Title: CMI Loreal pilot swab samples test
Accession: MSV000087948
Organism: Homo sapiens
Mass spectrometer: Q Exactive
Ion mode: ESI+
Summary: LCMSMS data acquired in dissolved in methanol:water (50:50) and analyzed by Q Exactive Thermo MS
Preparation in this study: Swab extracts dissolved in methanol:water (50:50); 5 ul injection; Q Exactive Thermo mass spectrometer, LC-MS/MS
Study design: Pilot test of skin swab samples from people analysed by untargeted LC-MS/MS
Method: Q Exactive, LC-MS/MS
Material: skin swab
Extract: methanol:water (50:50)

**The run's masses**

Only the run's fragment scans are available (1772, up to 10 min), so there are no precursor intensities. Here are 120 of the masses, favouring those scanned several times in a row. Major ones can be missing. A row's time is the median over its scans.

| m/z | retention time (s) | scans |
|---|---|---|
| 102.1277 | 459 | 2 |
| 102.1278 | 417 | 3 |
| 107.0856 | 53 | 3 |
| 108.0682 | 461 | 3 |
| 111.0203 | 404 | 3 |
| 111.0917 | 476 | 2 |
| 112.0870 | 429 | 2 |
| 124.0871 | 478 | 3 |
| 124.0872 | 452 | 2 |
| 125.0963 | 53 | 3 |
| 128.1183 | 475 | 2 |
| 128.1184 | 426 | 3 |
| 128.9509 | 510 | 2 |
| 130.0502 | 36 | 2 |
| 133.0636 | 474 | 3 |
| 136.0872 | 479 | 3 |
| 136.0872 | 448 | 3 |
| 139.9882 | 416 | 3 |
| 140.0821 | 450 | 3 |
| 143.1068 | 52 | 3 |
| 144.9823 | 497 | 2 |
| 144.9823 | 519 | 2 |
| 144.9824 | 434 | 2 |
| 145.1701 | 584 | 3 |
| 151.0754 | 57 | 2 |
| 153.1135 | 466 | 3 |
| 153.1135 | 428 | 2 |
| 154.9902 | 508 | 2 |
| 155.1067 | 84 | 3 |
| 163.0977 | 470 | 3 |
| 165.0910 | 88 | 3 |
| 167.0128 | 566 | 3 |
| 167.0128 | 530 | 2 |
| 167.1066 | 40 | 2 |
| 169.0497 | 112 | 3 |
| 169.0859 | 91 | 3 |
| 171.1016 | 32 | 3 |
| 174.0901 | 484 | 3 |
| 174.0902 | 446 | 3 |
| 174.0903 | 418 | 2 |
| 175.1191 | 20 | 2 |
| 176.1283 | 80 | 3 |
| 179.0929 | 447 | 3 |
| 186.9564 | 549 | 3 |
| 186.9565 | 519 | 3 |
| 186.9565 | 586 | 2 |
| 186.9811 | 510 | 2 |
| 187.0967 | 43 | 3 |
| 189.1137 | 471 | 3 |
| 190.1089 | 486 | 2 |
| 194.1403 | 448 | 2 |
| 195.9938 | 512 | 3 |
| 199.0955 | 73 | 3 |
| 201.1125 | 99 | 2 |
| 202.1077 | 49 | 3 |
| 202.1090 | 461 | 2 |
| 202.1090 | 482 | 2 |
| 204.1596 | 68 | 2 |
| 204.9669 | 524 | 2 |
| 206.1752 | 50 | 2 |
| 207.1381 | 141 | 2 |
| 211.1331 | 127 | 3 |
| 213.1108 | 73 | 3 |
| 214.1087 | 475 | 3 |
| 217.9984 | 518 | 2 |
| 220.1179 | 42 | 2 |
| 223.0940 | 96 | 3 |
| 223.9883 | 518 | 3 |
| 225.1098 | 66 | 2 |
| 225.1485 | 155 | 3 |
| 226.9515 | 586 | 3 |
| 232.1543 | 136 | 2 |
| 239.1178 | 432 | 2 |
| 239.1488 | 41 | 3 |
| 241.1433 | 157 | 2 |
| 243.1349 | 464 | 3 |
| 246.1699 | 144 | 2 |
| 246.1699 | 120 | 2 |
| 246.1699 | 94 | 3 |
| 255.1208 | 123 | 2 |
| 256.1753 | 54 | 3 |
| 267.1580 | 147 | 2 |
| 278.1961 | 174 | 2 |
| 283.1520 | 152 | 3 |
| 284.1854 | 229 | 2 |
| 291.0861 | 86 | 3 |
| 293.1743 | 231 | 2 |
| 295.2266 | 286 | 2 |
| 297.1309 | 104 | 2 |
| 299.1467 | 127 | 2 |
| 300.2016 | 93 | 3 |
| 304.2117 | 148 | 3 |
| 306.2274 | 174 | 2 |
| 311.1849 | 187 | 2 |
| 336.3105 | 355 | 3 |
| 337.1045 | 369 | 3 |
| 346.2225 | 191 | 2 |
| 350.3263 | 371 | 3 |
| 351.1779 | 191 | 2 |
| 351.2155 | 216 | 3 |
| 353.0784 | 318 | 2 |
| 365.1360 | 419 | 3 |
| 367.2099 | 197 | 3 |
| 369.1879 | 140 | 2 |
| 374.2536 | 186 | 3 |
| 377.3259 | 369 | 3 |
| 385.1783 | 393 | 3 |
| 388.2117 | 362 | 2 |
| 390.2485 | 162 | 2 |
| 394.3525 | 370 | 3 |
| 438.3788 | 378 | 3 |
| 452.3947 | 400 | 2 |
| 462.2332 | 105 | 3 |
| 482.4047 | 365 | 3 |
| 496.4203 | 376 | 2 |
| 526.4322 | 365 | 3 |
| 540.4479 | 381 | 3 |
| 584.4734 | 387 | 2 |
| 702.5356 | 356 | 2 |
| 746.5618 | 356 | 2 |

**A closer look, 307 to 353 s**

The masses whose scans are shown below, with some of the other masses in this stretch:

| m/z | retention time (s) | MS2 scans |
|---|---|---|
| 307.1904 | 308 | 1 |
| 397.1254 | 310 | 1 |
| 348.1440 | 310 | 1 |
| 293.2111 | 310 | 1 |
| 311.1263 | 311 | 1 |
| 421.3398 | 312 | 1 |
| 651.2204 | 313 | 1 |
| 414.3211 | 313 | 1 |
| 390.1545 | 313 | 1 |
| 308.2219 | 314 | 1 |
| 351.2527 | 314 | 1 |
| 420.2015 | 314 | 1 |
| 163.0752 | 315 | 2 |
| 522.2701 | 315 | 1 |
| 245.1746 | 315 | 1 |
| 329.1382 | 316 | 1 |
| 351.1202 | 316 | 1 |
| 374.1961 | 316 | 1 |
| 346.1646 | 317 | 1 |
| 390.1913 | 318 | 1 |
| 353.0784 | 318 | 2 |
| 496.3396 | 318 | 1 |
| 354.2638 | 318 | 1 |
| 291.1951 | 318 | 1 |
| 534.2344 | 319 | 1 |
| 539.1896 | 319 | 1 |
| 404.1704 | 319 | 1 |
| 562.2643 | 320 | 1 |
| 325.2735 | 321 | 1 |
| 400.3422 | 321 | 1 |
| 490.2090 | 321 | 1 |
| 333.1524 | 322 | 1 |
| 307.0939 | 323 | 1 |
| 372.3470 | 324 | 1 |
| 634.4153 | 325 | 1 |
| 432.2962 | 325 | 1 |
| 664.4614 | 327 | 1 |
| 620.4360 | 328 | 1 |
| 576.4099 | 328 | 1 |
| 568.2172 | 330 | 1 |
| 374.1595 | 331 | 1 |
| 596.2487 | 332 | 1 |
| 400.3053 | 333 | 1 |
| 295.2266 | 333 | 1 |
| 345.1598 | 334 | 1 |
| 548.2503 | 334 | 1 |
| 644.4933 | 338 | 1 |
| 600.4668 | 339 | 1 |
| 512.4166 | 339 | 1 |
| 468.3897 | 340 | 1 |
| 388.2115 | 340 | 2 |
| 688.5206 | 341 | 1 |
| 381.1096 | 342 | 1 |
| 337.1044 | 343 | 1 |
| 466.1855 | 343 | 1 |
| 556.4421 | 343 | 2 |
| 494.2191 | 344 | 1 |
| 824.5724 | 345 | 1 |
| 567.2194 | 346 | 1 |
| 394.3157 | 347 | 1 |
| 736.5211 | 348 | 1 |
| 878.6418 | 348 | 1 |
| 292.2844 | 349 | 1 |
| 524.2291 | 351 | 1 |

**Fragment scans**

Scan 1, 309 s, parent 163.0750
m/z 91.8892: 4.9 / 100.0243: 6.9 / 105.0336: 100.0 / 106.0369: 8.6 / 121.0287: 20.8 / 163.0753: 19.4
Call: Ion formula C10H11O2+; adduct and structure open. (p = 1.00).
Assigned peaks: 105.0336 = C7H5O+ loss of C3H6O; 121.0287 = C7H5O2+ loss of C3H6; 163.0753 = precursor
Possible structures for C10H10O2 [M+H]+ (probability): 0.28 Benzoylacetone, CC(=O)CC(=O)c1ccccc1; 0.10 Allyl benzoate, C=CCOC(=O)c1ccccc1; 0.62 none of these

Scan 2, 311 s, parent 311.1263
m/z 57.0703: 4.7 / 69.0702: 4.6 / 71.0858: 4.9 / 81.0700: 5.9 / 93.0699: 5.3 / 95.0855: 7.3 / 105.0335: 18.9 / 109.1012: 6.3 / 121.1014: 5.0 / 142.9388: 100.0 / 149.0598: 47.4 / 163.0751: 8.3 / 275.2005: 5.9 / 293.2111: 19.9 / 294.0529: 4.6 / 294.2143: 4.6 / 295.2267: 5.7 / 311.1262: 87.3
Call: By mass alone: 109.1012 C8H13+, 95.0855 C7H11+, 93.0699 C7H9+, 81.0700 C6H9+. No formula scored well. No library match.

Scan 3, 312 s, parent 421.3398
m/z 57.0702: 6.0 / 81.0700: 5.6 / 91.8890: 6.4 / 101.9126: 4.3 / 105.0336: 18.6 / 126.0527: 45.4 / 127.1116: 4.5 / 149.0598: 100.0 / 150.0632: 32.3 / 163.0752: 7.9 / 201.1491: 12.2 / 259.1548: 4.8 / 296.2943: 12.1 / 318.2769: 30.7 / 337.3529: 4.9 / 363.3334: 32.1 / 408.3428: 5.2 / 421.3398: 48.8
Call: By mass alone: 81.0700 C6H9+, 57.0702 C4H9+. No formula scored well. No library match.

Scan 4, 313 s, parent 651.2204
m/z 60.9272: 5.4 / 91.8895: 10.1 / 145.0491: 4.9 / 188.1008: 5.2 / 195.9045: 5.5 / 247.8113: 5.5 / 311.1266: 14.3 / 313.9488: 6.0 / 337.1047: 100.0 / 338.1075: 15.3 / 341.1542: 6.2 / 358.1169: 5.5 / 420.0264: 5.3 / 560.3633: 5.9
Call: [2M+Na]+ of C18H18O5; best candidate, uncertain: Diethylene glycol dibenzoate, O=C(OCCOCCOC(=O)c1ccccc1)c1ccccc1. This ion alone may not settle the call. (p = 0.56).
Assigned peaks: 145.0491 = C6H9O4+; 311.1266 = C17H20NaO4+; 337.1047 = C18H18NaO5+; 341.1542 = C24H21O2+

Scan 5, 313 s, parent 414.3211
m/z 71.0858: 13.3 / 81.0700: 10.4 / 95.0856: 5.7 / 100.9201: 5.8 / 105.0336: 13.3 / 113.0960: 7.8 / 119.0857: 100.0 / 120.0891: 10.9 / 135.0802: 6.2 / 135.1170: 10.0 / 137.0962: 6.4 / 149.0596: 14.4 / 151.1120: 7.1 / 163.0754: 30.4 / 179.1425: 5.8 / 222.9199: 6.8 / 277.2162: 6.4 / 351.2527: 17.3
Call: Best ion formula, uncertain: C23H44NO5+. (p = 0.66).
Assigned peaks: 71.0858 = C5H11+; 81.0700 = C6H9+; 95.0856 = C7H11+; 105.0336 = C7H5O+; 113.0960 = C7H13O+; 119.0857 = C9H11+; 135.0802 = C9H11O+; 135.1170 = C10H15+; 137.0962 = C9H13O+; 149.0596 = C9H9O2+; 151.1120 = C10H15O+; 163.0754 = C10H11O2+; 179.1425 = C12H19O+; 351.2527 = C21H35O4+

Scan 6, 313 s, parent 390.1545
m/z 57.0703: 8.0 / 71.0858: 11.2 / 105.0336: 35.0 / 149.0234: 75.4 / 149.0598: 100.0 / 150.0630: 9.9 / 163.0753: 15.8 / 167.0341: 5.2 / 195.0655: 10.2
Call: Best ion formula, uncertain: C20H24NO7+. (p = 0.80).
Assigned peaks: 57.0703 = C4H9+; 71.0858 = C5H11+; 105.0336 = C7H5O+; 149.0234 = C8H5O3+; 149.0598 = C9H9O2+; 163.0753 = C10H11O2+; 167.0341 = C8H7O4+; 195.0655 = C10H11O4+

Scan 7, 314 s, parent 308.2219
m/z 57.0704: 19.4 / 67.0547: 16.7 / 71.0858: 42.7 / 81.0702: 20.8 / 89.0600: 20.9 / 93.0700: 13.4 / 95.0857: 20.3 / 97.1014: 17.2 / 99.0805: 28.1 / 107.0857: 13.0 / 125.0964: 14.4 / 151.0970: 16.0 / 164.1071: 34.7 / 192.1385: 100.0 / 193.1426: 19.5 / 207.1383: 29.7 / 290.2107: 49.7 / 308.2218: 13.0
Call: Likely formula C18H29NO3 ([M+H]+, ion C18H30NO3+). (p = 0.90).
Assigned peaks: 57.0704 = C4H9+; 67.0547 = C5H7+; 71.0858 = C5H11+; 81.0702 = C6H9+; 93.0700 = C7H9+; 95.0857 = C7H11+; 97.1014 = C7H13+; 99.0805 = C6H11O+; 107.0857 = C8H11+; 125.0964 = C8H13O+; 164.1071 = C10H14NO+; 192.1385 = C12H18NO+; 207.1383 = C13H19O2+; 290.2107 = C18H28NO2+ loss of H2O; 308.2218 = precursor

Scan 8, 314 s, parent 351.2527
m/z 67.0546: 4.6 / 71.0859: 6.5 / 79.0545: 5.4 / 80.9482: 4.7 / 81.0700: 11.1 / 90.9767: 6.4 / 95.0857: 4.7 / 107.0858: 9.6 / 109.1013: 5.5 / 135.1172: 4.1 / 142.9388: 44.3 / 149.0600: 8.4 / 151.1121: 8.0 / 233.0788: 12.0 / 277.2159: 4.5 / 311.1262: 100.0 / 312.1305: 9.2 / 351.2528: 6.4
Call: Best ion formula, uncertain: C21H35O4+. Some main peaks are unassigned, so the spectrum may be mixed.

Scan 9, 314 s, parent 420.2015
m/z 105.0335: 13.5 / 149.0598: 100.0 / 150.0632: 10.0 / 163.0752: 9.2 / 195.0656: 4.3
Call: [M+NH4]+ of C22H26O7, probably 2-[2-[2-(2-benzoyloxyethoxy)ethoxy]ethoxy]ethyl benzoate, O=C(OCCOCCOCCOCCOC(=O)c1ccccc1)c1ccccc1. (p = 0.74). Likely class: Benzene and substituted derivatives.
Assigned peaks: 105.0335 = C7H5O+ benzoyl; 149.0598 = C9H9O2+; 163.0752 = C10H11O2+; 195.0656 = C10H11O4+
Possible structures for C22H26O7 [M+NH4]+ (probability): 0.74 2-[2-[2-(2-benzoyloxyethoxy)ethoxy]ethoxy]ethyl benzoate, O=C(OCCOCCOCCOCCOC(=O)c1ccccc1)c1ccccc1; 0.26 none of these

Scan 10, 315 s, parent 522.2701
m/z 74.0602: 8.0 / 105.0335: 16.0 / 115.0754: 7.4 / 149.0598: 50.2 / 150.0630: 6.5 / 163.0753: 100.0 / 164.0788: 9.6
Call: Formula candidates: C27H40NO9+ 0.66. Under C27H40NO9+: fragments: 163.0753 C10H11O2+, 149.0598 C9H9O2+, 115.0754 C6H11O2+, 105.0335 C7H5O+. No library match.

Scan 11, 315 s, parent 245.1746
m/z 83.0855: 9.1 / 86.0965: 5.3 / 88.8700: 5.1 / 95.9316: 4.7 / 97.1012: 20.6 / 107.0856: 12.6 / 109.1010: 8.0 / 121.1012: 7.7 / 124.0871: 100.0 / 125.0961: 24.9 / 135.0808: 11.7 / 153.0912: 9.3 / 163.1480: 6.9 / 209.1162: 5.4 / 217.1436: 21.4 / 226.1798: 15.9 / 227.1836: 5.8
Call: Likely formula C13H24O4 ([M+H]+, ion C13H25O4+).

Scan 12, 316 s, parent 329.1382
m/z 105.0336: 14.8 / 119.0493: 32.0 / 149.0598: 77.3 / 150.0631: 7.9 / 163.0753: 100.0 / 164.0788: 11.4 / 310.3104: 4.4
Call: Ion formula C19H21O5+; adduct and structure open. (p = 1.00). Likely class: Benzene and substituted derivatives.
Assigned peaks: 105.0336 = C7H5O+; 119.0493 = C8H7O+; 149.0598 = C9H9O2+; 163.0753 = C10H11O2+

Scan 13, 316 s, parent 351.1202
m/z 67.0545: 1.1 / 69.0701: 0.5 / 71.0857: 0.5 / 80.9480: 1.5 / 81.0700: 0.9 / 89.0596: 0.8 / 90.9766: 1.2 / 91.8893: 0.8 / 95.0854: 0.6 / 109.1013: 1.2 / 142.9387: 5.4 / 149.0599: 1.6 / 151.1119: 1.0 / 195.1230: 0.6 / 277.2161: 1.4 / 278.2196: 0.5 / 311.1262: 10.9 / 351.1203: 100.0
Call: [M+Na]+ of C19H20O5; best candidate, uncertain: 2-(2-benzoyloxyethoxy)ethyl 4-methylbenzoate, Cc1ccc(C(=O)OCCOCCOC(=O)c2ccccc2)cc1. (p = 0.56). Likely class: Benzene and substituted derivatives. This ion alone may not settle the call.
Assigned peaks: 67.0545 = C5H7+; 69.0701 = C5H9+; 71.0857 = C5H11+; 81.0700 = C6H9+; 95.0854 = C7H11+; 109.1013 = C8H13+; 149.0599 = C9H9O2+; 151.1119 = C10H15O+; 351.1203 = precursor

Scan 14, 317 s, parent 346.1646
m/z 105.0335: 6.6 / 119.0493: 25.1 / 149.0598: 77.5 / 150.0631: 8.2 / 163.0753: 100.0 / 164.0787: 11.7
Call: Elutes with scan 13, and together they fit one molecule, C19H20O5, as [M+Na]+ there and [M+NH4]+ here. Tentatively 2-(2-benzoyloxyethoxy)ethyl 4-methylbenzoate, Cc1ccc(C(=O)OCCOCCOC(=O)c2ccccc2)cc1 or a related isomer (C19H20O5, [M+NH4]+). (p = 0.51). Likely class: Benzene and substituted derivatives.
Assigned peaks: 105.0335 = C7H5O+; 119.0493 = C8H7O+; 149.0598 = C9H9O2+; 163.0753 = C10H11O2+
Possible structures for C19H20O5 [M+NH4]+ (probability): 0.39 2-(2-benzoyloxyethoxy)ethyl 4-methylbenzoate, Cc1ccc(C(=O)OCCOCCOC(=O)c2ccccc2)cc1; 0.04 Cc1cccc(C(=O)OCCOCCOC(=O)c2ccccc2)c1 (in silico); 0.57 none of these

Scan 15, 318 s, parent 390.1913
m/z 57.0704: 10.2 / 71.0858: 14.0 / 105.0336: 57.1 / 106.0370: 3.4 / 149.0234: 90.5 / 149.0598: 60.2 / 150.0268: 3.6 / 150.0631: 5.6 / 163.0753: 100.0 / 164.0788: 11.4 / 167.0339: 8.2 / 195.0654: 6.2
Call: Likely formula C21H24O6 ([M+NH4]+, ion C21H28NO6+). (p = 0.99). Likely class: Benzene and substituted derivatives.
Assigned peaks: 57.0704 = C4H9+; 71.0858 = C5H11+; 105.0336 = C7H5O+; 149.0234 = C8H5O3+; 149.0598 = C9H9O2+; 163.0753 = C10H11O2+; 167.0339 = C8H7O4+; 195.0654 = C10H11O4+

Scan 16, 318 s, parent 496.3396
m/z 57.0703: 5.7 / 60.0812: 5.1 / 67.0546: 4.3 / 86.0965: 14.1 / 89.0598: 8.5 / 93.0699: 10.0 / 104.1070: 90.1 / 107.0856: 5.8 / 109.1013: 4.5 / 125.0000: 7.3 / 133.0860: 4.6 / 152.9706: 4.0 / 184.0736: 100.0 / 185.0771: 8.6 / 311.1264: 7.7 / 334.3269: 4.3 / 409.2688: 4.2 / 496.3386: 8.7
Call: Lipid: LPC 16:0 (C24H50NO7P, [M+H]+).
Assigned peaks: 57.0703 = C4H9+; 60.0812 = C3H10N+; 67.0546 = C5H7+; 86.0965 = C5H12N+; 93.0699 = C7H9+; 104.1070 = C5H14NO+; 107.0856 = C8H11+; 109.1013 = C8H13+; 125.0000 = C2H6O4P+; 184.0736 = C5H15NO4P+; 311.1264 = C12H24O7P+; 496.3386 = precursor

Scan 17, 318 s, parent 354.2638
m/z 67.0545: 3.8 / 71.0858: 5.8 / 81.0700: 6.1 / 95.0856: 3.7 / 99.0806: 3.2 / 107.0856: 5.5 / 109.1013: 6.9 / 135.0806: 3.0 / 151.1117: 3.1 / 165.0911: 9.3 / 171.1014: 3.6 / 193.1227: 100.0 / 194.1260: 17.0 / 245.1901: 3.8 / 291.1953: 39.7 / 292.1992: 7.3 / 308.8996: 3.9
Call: Likely formula C20H32O4 ([M+NH4]+, ion C20H36NO4+). (p = 0.94). Likely class: Fatty Acyls.
Assigned peaks: 71.0858 = C5H11+; 81.0700 = C6H9+; 107.0856 = C8H11+; 109.1013 = C8H13+; 165.0911 = C10H13O2+; 193.1227 = C12H17O2+; 291.1953 = C18H27O3+
Possible structures for C20H32O4 [M+NH4]+ (probability): 0.11 CCCCCc1ccc(C(=O)CCCCCCCC(=O)OCC)o1 (in silico); 0.89 none of these

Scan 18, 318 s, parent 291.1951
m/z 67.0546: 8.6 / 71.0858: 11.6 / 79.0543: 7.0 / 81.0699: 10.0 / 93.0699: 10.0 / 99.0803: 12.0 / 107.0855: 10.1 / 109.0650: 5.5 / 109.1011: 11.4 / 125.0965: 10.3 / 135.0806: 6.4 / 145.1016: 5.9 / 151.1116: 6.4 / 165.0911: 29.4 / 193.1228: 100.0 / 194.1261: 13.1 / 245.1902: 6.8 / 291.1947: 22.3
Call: Elutes with scan 7, and together they fit one molecule, C18H29NO3, as [M+H]+ there and [M+H-NH3]+ here. That would make the ion C18H27O3+.
Assigned peaks: 67.0546 = C5H7+; 71.0858 = C5H11+; 79.0543 = C6H7+; 81.0699 = C6H9+; 93.0699 = C7H9+; 99.0803 = C6H11O+; 107.0855 = C8H11+; 109.0650 = C7H9O+; 109.1011 = C8H13+; 125.0965 = C8H13O+; 135.0806 = C9H11O+; 145.1016 = C11H13+; 151.1116 = C10H15O+; 165.0911 = C10H13O2+; 193.1228 = C12H17O2+ loss of C6H10O; 245.1902 = C17H25O+ loss of CH2O2; 291.1947 = precursor

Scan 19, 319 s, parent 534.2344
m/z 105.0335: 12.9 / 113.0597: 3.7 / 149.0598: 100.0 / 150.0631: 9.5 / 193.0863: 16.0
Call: Likely formula C27H32O10 ([M+NH4]+, ion C27H36NO10+). (p = 0.97). Likely class: Benzene and substituted derivatives.
Assigned peaks: 105.0335 = C7H5O+; 149.0598 = C9H9O2+; 193.0863 = C11H13O3+
Possible structures for C27H32O10 [M+NH4]+ (probability): 0.20 O=C(CCCC(=O)OCCOCCOC(=O)c1ccccc1)OCCOCCOC(=O)c1ccccc1 (in silico); 0.80 none of these

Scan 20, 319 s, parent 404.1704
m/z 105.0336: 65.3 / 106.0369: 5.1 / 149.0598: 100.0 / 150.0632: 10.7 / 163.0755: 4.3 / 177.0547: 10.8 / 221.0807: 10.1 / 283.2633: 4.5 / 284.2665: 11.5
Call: Likely formula C21H22O7 ([M+NH4]+, ion C21H26NO7+). (p = 0.95).
Assigned peaks: 105.0336 = C7H5O+; 149.0598 = C9H9O2+; 163.0755 = C10H11O2+; 177.0547 = C10H9O3+; 221.0807 = C12H13O4+
Possible structures for C21H22O7 [M+NH4]+ (probability): 0.44 O=C(OCCOCCOCCOC(=O)c1ccccc1)C(=O)c1ccccc1; 0.08 CC(OC(=O)c1ccccc1)C(=O)OCCOCCOC(=O)c1ccccc1 (in silico); 0.48 none of these

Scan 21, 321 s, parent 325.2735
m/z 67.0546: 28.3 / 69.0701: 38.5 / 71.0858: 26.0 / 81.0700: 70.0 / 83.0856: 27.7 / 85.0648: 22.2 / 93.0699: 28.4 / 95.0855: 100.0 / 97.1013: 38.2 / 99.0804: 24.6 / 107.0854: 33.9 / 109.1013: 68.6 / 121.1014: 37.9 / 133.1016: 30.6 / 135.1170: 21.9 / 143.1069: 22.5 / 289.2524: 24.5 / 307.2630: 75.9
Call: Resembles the [M+H-H2O]+ spectrum of FA 16:1 (m/z 237.2213); the precursor differs by +C4H8O2. 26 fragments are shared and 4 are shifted. That gives C20H37O3+. Treat the relationship as a lead only.
Assigned peaks: 67.0546 = C5H7+; 69.0701 = C5H9+; 71.0858 = C5H11+; 81.0700 = C6H9+; 83.0856 = C6H11+; 85.0648 = C5H9O+; 93.0699 = C7H9+; 95.0855 = C7H11+; 97.1013 = C7H13+; 99.0804 = C6H11O+; 107.0854 = C8H11+; 109.1013 = C8H13+; 121.1014 = C9H13+; 133.1016 = C10H13+; 135.1170 = C10H15+; 143.1069 = C8H15O2+; 307.2630 = C20H35O2+ loss of H2O

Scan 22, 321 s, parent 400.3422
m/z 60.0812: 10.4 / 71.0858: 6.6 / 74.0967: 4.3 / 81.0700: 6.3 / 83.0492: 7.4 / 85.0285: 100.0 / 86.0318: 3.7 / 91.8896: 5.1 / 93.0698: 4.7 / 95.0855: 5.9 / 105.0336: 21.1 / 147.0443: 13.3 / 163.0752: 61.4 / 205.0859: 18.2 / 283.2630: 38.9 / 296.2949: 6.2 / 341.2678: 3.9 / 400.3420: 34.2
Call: CAR 16:0, C23H45NO4, [M+H]+; acylcarnitine by its class-specific fragments.
Assigned peaks: 60.0812 = C3H10N+; 71.0858 = C5H11+; 74.0967 = C4H12N+; 81.0700 = C6H9+; 83.0492 = C5H7O+; 85.0285 = C4H5O2+; 93.0698 = C7H9+; 95.0855 = C7H11+; 105.0336 = C7H5O+; 163.0752 = C10H11O2+; 283.2630 = C18H35O2+; 296.2949 = C19H38NO+; 400.3420 = precursor

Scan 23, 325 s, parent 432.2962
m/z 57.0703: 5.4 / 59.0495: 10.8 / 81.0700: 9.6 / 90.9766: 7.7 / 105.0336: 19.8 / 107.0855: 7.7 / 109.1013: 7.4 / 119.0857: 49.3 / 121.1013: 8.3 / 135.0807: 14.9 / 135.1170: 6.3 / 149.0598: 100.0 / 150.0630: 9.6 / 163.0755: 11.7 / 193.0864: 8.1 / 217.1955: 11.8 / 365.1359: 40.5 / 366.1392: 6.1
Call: By mass alone: 135.1170 C10H15+, 135.0807 C9H11O+, 121.1013 C9H13+, 119.0857 C9H11+, 109.1013 C8H13+, 107.0855 C8H11+, 81.0700 C6H9+, 59.0495 C3H7O+, 57.0703 C4H9+. No formula scored well. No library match.

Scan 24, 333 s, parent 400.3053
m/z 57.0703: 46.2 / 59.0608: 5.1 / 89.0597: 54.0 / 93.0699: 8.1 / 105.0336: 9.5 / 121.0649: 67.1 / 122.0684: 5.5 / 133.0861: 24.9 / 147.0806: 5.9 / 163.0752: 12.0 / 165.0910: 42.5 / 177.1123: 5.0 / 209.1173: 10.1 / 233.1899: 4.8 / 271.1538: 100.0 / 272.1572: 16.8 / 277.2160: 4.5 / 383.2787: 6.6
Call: [M+NH4]+ of C22H38O5, probably Triton X-45(n=4), CC(C)(C)CC(C)(C)c1ccc(OCCOCCOCCOCCO)cc1. (p = 0.78). Likely class: Benzene and substituted derivatives.
Assigned peaks: 57.0703 = C4H9+; 93.0699 = C7H9+; 105.0336 = C7H5O+; 121.0649 = C8H9O+; 147.0806 = C10H11O+; 163.0752 = C10H11O2+; 165.0910 = C10H13O2+; 209.1173 = C12H17O3+; 271.1538 = C14H23O5+; 383.2787 = C22H39O5+ loss of NH3
Possible structures for C22H38O5 [M+NH4]+ (probability): 0.78 Triton X-45(n=4), CC(C)(C)CC(C)(C)c1ccc(OCCOCCOCCOCCO)cc1; 0.22 none of these

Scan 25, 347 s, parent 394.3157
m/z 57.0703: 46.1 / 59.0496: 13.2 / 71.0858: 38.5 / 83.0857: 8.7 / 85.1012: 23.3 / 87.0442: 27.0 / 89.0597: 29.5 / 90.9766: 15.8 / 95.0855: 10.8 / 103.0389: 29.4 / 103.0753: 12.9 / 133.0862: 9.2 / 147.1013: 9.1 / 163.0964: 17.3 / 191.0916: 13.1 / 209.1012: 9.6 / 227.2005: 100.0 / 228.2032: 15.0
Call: Likely formula C20H40O6 ([M+NH4]+, ion C20H44NO6+). (p = 0.92). Likely class: Fatty Acyls.
Assigned peaks: 57.0703 = C4H9+; 59.0496 = C3H7O+; 71.0858 = C5H11+; 83.0857 = C6H11+; 85.1012 = C6H13+; 87.0442 = C4H7O2+; 89.0597 = C4H9O2+; 95.0855 = C7H11+; 103.0389 = C4H7O3+; 103.0753 = C5H11O2+; 133.0862 = C6H13O3+; 147.1013 = C7H15O3+; 163.0964 = C7H15O4+; 191.0916 = C8H15O5+; 209.1012 = C8H17O6+
Possible structures for C20H40O6 [M+NH4]+ (probability): 0.48 2-[2-[2-(2-hydroxyethoxy)ethoxy]ethoxy]ethyl dodecanoate, CCCCCCCCCCCC(=O)OCCOCCOCCOCCO; 0.52 none of these

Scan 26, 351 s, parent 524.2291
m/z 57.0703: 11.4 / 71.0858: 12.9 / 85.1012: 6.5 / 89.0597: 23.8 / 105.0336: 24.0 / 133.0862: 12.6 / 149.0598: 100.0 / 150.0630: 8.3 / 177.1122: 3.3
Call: By mass alone: 133.0862 C6H13O3+, 89.0597 C4H9O2+, 85.1012 C6H13+, 71.0858 C5H11+, 57.0703 C4H9+. Formula candidates: C29H34NO8+ 0.09. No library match.

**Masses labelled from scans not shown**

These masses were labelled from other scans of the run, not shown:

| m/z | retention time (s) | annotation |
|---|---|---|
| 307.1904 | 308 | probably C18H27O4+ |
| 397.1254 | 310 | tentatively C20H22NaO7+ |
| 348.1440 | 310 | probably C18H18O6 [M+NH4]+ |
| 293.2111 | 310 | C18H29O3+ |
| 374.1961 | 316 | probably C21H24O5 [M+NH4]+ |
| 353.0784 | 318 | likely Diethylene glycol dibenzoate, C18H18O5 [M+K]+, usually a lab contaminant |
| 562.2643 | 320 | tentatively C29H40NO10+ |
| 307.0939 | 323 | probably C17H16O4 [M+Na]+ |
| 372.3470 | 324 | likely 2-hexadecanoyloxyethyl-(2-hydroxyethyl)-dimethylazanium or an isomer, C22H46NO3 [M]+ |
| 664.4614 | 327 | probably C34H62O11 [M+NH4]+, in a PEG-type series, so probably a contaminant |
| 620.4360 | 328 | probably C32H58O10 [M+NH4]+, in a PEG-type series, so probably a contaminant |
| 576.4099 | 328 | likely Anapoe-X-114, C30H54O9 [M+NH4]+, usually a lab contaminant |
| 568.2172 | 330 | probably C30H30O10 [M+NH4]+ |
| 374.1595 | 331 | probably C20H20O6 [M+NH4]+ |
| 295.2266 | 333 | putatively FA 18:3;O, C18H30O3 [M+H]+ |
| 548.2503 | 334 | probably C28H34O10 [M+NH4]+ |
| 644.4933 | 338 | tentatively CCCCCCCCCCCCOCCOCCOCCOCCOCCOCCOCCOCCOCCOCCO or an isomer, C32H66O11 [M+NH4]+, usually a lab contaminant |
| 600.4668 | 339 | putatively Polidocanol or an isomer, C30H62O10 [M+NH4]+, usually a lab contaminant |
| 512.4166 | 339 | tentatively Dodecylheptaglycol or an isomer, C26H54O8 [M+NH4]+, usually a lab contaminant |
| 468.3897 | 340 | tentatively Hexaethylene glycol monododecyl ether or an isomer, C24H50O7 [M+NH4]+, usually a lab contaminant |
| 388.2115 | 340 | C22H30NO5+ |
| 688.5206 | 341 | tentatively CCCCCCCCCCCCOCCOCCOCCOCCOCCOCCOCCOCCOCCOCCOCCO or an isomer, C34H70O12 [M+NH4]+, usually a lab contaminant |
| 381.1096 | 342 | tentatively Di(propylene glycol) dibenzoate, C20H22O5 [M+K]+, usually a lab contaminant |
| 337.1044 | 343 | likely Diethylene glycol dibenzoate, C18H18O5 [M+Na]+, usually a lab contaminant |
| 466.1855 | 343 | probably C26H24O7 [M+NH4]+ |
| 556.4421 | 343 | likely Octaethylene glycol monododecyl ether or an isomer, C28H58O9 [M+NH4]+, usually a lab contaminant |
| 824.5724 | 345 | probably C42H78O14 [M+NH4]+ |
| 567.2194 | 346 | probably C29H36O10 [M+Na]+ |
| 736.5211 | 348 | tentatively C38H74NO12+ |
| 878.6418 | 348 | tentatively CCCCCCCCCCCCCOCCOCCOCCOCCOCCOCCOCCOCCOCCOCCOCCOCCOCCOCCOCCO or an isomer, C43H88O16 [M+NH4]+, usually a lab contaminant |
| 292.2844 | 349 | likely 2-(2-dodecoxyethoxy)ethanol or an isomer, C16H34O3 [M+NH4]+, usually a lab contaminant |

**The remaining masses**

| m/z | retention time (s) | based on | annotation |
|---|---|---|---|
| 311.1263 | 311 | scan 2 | not assigned |
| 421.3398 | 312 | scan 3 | not assigned |
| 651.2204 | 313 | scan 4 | tentatively Diethylene glycol dibenzoate, C18H18O5 [2M+Na]+, usually a lab contaminant |
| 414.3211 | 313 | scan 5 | tentatively C23H44NO5+ |
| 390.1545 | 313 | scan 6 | tentatively C20H24NO7+ |
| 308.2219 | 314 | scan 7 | probably C18H29NO3 [M+H]+ |
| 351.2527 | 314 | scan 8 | tentatively C21H35O4+ (the spectrum may be mixed) |
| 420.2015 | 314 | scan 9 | likely 2-[2-[2-(2-benzoyloxyethoxy)ethoxy]ethoxy]ethyl benzoate, C22H26O7 [M+NH4]+, usually a lab contaminant |
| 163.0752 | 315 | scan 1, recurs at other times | C10H11O2+ (perhaps background, or a peak's tail) |
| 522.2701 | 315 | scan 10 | not assigned |
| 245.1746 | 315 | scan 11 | probably C13H24O4 [M+H]+ |
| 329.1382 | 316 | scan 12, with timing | probably [M+H]+ of the molecule that gives 346.1646 (tentatively 2-(2-benzoyloxyethoxy)ethyl 4-methylbenzoate or an isomer), usually a lab contaminant |
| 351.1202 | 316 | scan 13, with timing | probably [M+Na]+ of the molecule that gives 346.1646 (tentatively 2-(2-benzoyloxyethoxy)ethyl 4-methylbenzoate or an isomer), usually a lab contaminant |
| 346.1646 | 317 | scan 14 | tentatively 2-(2-benzoyloxyethoxy)ethyl 4-methylbenzoate or an isomer, C19H20O5 [M+NH4]+, usually a lab contaminant |
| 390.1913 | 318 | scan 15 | probably C21H24O6 [M+NH4]+ |
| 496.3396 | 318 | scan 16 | LPC 16:0, C24H50NO7P [M+H]+ |
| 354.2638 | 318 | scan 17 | probably C20H32O4 [M+NH4]+ |
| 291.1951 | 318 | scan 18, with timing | probably [M+H-NH3]+ of the molecule that gives 308.2219 (C18H29NO3) |
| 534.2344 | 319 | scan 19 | probably C27H32O10 [M+NH4]+ |
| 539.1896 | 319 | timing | probably [M+Na]+ of the molecule that gives 534.2344 (C27H32O10) |
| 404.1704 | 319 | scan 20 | probably C21H22O7 [M+NH4]+ |
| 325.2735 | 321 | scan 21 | C20H37O3+ |
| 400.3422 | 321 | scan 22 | CAR 16:0, C23H45NO4 [M+H]+ |
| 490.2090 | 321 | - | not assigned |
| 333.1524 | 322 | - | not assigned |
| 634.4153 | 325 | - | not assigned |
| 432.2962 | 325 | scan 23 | not assigned |
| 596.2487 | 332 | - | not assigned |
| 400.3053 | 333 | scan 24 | likely Triton X-45(n=4), C22H38O5 [M+NH4]+, usually a lab contaminant |
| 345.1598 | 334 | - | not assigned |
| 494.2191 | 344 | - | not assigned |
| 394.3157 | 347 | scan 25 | probably C20H40O6 [M+NH4]+ |
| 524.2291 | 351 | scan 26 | not assigned |

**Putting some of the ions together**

- At 314 s, 2 masses probably come from one molecule, C18H29NO3: 308.2219 [M+H]+ and 291.1951 [M+H-NH3]+.
- At 317 s, 3 masses probably come from one molecule, tentatively 2-(2-benzoyloxyethoxy)ethyl 4-methylbenzoate or an isomer (C19H20O5), usually a lab contaminant: 346.1646 [M+NH4]+, 329.1382 [M+H]+ and 351.1202 [M+Na]+.
- At 319 s, 2 masses probably come from one molecule, C27H32O10: 534.2344 [M+NH4]+ and 539.1896 [M+Na]+.